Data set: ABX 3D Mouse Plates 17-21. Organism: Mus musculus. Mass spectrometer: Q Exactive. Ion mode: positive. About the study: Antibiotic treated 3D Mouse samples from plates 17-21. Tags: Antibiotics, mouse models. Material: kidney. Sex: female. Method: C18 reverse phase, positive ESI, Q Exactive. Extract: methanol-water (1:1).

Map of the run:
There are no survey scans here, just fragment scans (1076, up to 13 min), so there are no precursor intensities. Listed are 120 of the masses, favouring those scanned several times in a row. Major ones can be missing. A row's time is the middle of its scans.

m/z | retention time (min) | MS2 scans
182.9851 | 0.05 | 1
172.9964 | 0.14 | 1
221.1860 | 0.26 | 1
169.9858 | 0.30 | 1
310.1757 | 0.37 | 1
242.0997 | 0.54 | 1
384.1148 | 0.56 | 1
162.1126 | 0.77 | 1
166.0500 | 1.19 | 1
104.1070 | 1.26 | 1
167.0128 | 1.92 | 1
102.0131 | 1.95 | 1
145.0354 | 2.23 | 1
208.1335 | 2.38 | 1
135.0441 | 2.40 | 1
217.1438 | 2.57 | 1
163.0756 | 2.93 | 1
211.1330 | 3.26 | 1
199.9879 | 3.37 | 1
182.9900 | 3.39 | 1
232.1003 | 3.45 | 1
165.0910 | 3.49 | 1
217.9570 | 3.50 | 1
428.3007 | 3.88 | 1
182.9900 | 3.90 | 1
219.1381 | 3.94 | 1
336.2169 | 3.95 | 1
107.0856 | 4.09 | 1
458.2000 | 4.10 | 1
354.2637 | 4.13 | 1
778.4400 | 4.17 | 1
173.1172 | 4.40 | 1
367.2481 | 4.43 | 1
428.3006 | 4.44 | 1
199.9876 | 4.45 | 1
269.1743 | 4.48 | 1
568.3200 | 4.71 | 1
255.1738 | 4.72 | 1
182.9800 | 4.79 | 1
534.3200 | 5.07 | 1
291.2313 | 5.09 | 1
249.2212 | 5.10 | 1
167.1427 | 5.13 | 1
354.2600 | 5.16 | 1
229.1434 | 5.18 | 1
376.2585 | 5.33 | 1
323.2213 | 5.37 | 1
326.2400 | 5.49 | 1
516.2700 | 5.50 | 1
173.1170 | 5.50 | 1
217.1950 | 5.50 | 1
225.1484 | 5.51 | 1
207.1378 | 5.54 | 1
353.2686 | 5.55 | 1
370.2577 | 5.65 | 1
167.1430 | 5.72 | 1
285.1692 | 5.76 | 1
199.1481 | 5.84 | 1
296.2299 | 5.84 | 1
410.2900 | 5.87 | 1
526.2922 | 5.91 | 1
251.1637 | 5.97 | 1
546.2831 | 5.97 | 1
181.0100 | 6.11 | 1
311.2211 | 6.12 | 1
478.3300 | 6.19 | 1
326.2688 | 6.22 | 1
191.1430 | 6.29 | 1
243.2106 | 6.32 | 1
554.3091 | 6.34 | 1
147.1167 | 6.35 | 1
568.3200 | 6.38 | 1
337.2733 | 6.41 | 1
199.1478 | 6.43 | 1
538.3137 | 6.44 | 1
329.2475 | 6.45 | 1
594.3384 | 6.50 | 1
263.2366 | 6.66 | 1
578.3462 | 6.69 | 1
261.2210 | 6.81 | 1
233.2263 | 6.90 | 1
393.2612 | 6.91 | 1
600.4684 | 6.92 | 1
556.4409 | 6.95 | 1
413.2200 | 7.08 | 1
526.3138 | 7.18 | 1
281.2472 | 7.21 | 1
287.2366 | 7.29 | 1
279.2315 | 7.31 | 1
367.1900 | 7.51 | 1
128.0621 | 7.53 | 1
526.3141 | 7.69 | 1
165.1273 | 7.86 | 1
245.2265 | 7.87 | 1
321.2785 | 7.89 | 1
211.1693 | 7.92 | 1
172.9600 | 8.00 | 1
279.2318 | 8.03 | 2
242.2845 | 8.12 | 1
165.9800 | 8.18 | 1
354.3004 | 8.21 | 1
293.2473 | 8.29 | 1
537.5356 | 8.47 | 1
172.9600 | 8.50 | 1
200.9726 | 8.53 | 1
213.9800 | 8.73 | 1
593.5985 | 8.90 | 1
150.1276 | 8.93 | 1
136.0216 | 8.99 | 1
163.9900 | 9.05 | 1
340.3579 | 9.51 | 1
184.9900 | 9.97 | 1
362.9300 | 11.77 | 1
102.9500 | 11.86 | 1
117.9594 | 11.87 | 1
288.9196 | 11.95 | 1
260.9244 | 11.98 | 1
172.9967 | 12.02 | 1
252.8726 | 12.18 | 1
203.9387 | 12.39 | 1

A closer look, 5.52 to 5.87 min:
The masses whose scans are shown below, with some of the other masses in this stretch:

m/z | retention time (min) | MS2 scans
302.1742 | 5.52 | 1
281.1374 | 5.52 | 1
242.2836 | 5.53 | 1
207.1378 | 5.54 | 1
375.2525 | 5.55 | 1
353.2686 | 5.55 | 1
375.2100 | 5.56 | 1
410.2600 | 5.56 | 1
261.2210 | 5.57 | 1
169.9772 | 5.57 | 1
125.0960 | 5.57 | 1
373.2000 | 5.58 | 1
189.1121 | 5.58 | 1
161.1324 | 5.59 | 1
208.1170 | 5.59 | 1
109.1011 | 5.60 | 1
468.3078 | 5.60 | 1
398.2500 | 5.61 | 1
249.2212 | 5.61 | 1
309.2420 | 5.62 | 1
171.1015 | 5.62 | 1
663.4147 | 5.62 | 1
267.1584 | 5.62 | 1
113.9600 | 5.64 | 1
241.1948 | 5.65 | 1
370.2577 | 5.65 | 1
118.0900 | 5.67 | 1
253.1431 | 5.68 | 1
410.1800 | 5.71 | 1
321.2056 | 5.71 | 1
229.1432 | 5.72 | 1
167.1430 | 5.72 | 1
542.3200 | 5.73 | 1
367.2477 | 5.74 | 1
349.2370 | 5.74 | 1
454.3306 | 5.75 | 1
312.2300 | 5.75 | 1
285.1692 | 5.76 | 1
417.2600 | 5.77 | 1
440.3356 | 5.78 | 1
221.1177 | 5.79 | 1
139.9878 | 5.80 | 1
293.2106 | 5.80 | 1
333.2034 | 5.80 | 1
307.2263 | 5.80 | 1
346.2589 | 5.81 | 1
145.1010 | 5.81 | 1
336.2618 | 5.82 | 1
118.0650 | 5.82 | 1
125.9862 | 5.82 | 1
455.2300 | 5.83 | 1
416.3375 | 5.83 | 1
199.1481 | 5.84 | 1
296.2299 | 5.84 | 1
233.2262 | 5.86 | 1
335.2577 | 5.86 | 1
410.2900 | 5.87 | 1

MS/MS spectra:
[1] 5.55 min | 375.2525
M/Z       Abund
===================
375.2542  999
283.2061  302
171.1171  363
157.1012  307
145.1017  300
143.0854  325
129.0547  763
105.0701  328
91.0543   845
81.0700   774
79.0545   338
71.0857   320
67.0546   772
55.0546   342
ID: Peaks explained: 171.1171 C13H15+, 129.0547 C6H9O3+, 91.0543 C7H7+, 81.0700 C6H9+, 67.0546 C5H7+, 55.0546 C4H7+. Ion formula C23H35O4+; adduct and structure open.

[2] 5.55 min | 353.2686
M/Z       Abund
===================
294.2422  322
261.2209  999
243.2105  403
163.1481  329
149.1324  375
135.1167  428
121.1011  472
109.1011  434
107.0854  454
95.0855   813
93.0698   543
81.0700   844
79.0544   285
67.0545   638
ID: Tentatively the lipid MG 18:3 (C21H36O4, [M+H]+).

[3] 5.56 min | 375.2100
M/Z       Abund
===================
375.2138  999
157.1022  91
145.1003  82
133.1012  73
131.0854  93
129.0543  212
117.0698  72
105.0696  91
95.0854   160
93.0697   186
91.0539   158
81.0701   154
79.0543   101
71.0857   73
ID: Low-mass fragments fit 129.0543 C6H9O3+, 95.0854 C7H11+, 93.0697 C7H9+, 91.0539 C7H7+, 81.0701 C6H9+. Commonly read as 91.0539 (benzyl or tropylium), though other structures fit. No formula scored well. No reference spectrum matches.

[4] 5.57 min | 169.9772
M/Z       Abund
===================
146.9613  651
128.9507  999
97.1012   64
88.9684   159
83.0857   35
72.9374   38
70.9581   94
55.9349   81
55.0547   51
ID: Likely inorganic or metal-containing ion.

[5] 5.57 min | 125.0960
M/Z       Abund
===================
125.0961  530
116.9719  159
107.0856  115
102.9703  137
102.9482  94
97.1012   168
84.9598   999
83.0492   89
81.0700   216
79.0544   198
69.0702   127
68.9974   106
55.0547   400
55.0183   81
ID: Precursor loses H2O to 107.0856, CO to 97.1012, C2H6O to 79.0544. Peaks explained: 97.1012 C7H13+, 81.0700 C6H9+, 79.0544 C6H7+, 55.0547 C4H7+. Ion formula C8H13O+; adduct and structure open.

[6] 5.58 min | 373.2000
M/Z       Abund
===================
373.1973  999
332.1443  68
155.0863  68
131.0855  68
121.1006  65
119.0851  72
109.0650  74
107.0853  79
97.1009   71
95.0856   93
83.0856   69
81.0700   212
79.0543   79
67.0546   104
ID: Tentative formulas, best first: C22H29O5+, score 0.58. Assuming C22H29O5+: fragment formulas: 81.0700 C6H9+, 67.0546 C5H7+. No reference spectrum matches.

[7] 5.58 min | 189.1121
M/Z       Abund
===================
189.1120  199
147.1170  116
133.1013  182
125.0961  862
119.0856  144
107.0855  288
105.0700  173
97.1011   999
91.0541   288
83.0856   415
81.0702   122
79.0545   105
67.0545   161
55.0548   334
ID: Fragment formulas: 125.0961 C8H13O+, 97.1011 C7H13+, 83.0856 C6H11+, 55.0548 C4H7+. Likely formula C9H16O4 ([M+H]+, ion C9H17O4+). Likely class: Fatty Acyls.
Possible structures for C9H16O4 [M+H]+ (probability): 49% Azelaic acid, O=C(O)CCCCCCCC(=O)O | 3% 3-ethylheptanedioic acid, CCC(CCCC(=O)O)CC(=O)O | 3% 3,4-dimethylheptanedioic acid, CC(CCC(=O)O)C(C)CC(=O)O | 45% none of these

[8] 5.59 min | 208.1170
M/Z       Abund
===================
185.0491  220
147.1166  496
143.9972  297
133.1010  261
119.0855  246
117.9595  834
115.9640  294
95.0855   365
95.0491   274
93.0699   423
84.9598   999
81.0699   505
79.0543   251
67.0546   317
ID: Low-mass fragments fit 147.1166 C11H15+, 95.0855 C7H11+, 93.0699 C7H9+, 81.0699 C6H9+, 67.0546 C5H7+. No formula scored well. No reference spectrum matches.

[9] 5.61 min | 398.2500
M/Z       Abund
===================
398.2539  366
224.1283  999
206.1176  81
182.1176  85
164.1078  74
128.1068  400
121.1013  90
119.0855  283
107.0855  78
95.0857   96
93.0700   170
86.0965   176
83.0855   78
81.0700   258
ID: Low-mass fragments fit 128.1068 C7H14NO+, 119.0855 C9H11+, 93.0700 C7H9+, 86.0965 C5H12N+, 81.0700 C6H9+. No formula scored well. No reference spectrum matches.

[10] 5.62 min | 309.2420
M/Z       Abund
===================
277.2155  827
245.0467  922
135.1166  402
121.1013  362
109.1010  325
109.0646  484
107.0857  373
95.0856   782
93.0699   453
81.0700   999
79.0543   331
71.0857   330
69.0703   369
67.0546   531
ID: Precursor loses CH4O to 277.2155. Peaks explained: 277.2155 C18H29O2+, 109.0646 C7H9O+, 95.0856 C7H11+, 93.0699 C7H9+, 81.0700 C6H9+, 67.0546 C5H7+. Tentative composition C19H33O3+.

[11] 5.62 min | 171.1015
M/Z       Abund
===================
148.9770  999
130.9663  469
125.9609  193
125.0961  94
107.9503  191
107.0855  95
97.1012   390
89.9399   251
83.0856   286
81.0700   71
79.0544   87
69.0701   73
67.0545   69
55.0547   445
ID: Precursor loses C2H2O3 to 97.1012. Ion formula C9H15O3+; adduct and structure open. This ion alone may not settle the call. Some main peaks are unassigned, so the spectrum may be mixed.

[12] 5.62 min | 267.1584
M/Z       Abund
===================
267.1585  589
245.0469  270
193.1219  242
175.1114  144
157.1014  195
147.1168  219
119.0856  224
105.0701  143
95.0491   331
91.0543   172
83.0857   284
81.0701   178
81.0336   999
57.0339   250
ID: Assigned ions: 95.0491 C6H7O+, 81.0336 C5H5O+. Likely formula C15H22O4 ([M+H]+, ion C15H23O4+).
Possible structures for C15H22O4 [M+H]+ (probability): 14% O=C(CCCCCCCc1ccco1)OCC1CO1 (in silico) | 86% none of these

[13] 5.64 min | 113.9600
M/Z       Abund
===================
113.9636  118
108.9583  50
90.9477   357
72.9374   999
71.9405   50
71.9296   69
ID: Likely inorganic or metal-containing ion.

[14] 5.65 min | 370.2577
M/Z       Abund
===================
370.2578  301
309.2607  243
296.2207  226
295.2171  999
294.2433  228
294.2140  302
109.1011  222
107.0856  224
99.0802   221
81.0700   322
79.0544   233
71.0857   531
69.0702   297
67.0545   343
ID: Low-mass fragments fit 81.0700 C6H9+, 79.0544 C6H7+, 71.0857 C5H11+, 69.0702 C5H9+, 67.0545 C5H7+. No formula scored well. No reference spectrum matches.

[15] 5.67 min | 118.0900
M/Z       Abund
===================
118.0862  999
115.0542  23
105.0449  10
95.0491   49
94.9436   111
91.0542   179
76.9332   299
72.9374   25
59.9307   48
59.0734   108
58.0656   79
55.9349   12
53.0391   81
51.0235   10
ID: No formula scored well. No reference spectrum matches.

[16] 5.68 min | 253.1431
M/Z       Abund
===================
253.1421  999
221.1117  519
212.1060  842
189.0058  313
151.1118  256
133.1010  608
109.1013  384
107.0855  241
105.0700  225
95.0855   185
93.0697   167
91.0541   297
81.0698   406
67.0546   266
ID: Precursor loses C6H10O4 to 107.0855. Fragment formulas: 133.1010 C10H13+, 109.1013 C8H13+, 91.0541 C7H7+, 81.0698 C6H9+. Ion formula C14H21O4+; adduct and structure open.

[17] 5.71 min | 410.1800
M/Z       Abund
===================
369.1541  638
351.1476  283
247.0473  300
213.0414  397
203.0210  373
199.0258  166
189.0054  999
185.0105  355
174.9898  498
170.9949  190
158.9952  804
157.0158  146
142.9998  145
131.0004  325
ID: No formula scored well. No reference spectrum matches.

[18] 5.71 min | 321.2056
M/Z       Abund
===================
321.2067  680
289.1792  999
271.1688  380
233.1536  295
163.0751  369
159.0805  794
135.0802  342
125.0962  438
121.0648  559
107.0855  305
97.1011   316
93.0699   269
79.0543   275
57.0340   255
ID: Precursor loses CH4O to 289.1792. Tentatively the lipid FA 18:5;O2 methyl ester (C19H28O4, [M+H]+).

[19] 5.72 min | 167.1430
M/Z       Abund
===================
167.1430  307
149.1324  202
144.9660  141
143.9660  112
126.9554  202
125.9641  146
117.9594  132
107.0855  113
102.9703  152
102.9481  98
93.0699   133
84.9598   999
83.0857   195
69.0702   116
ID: Precursor loses H2O to 149.1324. Ion formula C11H19O+; adduct and structure open. Some main peaks are unassigned, so the spectrum may be mixed.

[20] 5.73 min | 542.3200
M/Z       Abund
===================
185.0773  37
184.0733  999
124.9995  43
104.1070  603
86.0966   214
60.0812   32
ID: Tentative composition C26H50NNaO7P+. This scan alone may not settle the call.

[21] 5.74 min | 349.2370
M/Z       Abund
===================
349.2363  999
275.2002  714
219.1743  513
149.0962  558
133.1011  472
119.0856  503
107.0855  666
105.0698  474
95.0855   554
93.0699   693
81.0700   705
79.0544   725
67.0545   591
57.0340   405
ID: Ion formula C21H33O4+; adduct and structure open.

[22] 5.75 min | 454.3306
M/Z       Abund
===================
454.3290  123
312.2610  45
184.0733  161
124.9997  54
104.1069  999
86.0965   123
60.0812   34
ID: Assigned product ions: 184.0733 C5H15NO4P+, 124.9997 C2H6O4P+, 104.1069 C5H14NO+, 86.0965 C5H12N+. Probably LPC O-14:0, C22H48NO6P, as [M+H]+.

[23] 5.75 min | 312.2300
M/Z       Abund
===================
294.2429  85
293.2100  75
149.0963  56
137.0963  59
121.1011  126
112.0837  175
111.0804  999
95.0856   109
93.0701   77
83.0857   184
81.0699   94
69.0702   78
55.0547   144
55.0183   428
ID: Low-mass fragments fit 121.1011 C9H13+, 111.0804 C7H11O+, 83.0857 C6H11+, 55.0547 C4H7+, 55.0183 C3H3O+. No formula scored well. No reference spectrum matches.

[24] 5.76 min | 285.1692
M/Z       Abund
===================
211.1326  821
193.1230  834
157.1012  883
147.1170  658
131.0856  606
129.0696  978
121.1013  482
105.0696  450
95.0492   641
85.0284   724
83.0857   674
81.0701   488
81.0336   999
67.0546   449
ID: Likely formula C15H24O5 ([M+H]+, ion C15H25O5+).
Possible structures for C15H24O5 [M+H]+ (probability): 11% O=C(CCCCCCCc1ccco1)OCC(O)CO (in silico) | 10% CCC=CCC1C(=O)CCC1CC(=O)OCC(O)CO | 79% none of these

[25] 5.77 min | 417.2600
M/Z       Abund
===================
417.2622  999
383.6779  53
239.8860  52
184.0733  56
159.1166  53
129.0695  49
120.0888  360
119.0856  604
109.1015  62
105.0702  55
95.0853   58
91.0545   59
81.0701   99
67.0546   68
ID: Tentative composition C23H38NaO5+.

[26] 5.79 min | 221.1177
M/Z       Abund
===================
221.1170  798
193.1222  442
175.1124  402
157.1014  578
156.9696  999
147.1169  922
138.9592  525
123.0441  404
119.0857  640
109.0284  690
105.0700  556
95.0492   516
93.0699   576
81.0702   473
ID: Precursor loses CO to 193.1222, CH2O2 to 175.1124, CH2O2 + H2O to 157.1014, C2H2O3 to 147.1169. Ion formula C13H17O3+; adduct and structure open.
Possible structures for C13H18O4 [M+H-H2O]+ (probability): 15% 8-(5-formylfuran-2-yl)octanoic acid, O=Cc1ccc(CCCCCCCC(=O)O)o1 | 8% Sporothriolide, C=C1C(=O)OC2C(CCCCCC)OC(=O)C12 | 77% none of these

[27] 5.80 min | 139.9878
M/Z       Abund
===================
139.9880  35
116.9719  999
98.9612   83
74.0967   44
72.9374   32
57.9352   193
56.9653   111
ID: Likely inorganic or metal-containing ion.

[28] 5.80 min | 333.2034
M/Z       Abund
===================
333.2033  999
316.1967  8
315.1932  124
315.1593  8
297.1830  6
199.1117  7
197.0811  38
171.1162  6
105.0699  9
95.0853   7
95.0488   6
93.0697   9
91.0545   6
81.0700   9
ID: Likely formula C18H30O4 ([M+Na]+, ion C18H30NaO4+).

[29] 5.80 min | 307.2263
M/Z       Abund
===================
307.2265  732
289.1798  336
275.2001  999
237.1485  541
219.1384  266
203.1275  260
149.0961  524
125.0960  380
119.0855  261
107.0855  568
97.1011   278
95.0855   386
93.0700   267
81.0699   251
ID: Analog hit: FA 18:3;O2 | [M+H-H2O]+ | delta +14.0157 | +CH2. That gives C19H31O3+. Treat the relationship as a lead only.

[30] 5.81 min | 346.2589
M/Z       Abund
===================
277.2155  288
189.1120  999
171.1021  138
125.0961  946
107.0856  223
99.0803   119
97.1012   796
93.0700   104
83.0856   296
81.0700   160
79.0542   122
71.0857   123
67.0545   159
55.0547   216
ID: Ion formula C18H36NO5+; adduct and structure open.

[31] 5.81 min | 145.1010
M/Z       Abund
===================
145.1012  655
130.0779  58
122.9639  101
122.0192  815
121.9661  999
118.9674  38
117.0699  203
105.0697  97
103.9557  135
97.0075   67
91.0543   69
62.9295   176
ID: Precursor loses C2H4 to 117.0699. Tentative composition C11H13+. Possibly formed in the source. Some main peaks are unassigned, so the spectrum may be mixed.

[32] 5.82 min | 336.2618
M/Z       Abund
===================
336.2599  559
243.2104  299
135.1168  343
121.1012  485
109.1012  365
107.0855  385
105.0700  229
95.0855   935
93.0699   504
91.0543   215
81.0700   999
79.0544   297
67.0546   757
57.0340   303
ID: Tentatively the lipid MG 18:3 (C21H36O4, [M+H-H2O]+). What was isolated is the M+1 isotope of that ion.

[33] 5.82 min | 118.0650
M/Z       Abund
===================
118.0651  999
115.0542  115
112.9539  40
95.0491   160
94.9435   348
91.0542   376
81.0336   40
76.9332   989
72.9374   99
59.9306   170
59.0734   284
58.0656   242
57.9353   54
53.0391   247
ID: Precursor loses HCN to 91.0542. Ion formula C8H8N+; adduct and structure open.

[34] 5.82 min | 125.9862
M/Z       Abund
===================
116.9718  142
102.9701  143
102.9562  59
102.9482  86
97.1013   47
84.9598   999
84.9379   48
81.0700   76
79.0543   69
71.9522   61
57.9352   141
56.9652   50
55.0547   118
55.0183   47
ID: Likely inorganic or metal-containing ion.

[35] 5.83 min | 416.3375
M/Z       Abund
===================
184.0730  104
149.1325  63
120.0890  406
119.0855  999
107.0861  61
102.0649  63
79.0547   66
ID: Ion formula C23H46NO5+; adduct and structure open. Likely class: Fatty Acyls. This scan alone may not settle the call.

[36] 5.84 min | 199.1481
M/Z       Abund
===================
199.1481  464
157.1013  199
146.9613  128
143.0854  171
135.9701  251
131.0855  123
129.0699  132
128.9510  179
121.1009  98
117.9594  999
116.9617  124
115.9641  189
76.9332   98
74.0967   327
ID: Precursor loses C3H6 to 157.1013, C4H8 to 143.0854, C5H8 to 131.0855. Ion formula C15H19+; adduct and structure open. Possibly formed in the source. Some main peaks are unassigned, so the spectrum may be mixed.

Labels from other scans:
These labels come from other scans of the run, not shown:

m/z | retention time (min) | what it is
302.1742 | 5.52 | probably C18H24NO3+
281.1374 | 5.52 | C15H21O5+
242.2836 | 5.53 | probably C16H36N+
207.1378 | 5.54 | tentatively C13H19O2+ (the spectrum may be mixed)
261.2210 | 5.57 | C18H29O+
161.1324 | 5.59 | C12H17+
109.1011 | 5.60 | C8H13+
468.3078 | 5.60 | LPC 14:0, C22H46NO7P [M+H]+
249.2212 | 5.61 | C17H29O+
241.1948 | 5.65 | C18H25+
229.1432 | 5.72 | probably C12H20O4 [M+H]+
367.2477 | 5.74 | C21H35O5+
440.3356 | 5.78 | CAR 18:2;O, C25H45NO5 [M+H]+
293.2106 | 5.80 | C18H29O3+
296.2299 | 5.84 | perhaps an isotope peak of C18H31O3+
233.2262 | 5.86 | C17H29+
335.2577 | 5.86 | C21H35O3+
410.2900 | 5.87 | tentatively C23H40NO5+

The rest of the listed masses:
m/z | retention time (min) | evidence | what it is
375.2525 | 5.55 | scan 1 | C23H35O4+
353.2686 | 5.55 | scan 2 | tentatively MG 18:3, C21H36O4 [M+H]+
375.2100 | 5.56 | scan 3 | unassigned
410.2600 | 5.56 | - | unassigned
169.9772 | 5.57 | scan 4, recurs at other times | probably an inorganic or metal-containing ion (perhaps background, or a peak's tail)
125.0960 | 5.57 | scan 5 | probably C8H13O+
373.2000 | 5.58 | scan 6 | unassigned
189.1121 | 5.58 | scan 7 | probably C9H16O4 [M+H]+
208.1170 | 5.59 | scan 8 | unassigned
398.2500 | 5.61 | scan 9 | unassigned
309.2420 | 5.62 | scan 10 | tentatively C19H33O3+
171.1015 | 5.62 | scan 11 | probably C9H15O3+ (the spectrum may be mixed)
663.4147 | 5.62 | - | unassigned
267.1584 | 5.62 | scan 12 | probably C15H22O4 [M+H]+
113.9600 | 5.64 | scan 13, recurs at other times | probably an inorganic or metal-containing ion (perhaps background, or a peak's tail)
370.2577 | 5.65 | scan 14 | unassigned
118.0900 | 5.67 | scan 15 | unassigned
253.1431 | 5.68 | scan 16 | C14H21O4+
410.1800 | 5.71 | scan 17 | unassigned
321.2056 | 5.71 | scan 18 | tentatively FA 18:5;O2 methyl ester, C19H28O4 [M+H]+
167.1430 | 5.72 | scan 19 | probably C11H19O+ (the spectrum may be mixed)
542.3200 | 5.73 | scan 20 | tentatively C26H50NNaO7P+
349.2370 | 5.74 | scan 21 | C21H33O4+
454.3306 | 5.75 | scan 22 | likely LPC O-14:0, C22H48NO6P [M+H]+
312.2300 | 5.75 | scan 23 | unassigned
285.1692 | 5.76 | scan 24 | probably C15H24O5 [M+H]+
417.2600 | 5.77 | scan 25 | tentatively C23H38NaO5+
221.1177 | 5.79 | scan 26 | C13H17O3+
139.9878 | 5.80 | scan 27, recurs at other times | probably an inorganic or metal-containing ion (perhaps background, or a peak's tail)
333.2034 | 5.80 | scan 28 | probably C18H30O4 [M+Na]+
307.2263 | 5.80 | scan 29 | C19H31O3+
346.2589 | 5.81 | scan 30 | C18H36NO5+
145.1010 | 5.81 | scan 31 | tentatively C11H13+ (the spectrum may be mixed)
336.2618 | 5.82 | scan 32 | perhaps an isotope peak of C21H35O3+
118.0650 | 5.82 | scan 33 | probably C8H8N+
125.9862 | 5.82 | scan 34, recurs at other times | probably an inorganic or metal-containing ion (perhaps background, or a peak's tail)
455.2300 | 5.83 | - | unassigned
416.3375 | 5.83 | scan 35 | probably C23H46NO5+
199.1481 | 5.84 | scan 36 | probably C15H19+ (the spectrum may be mixed)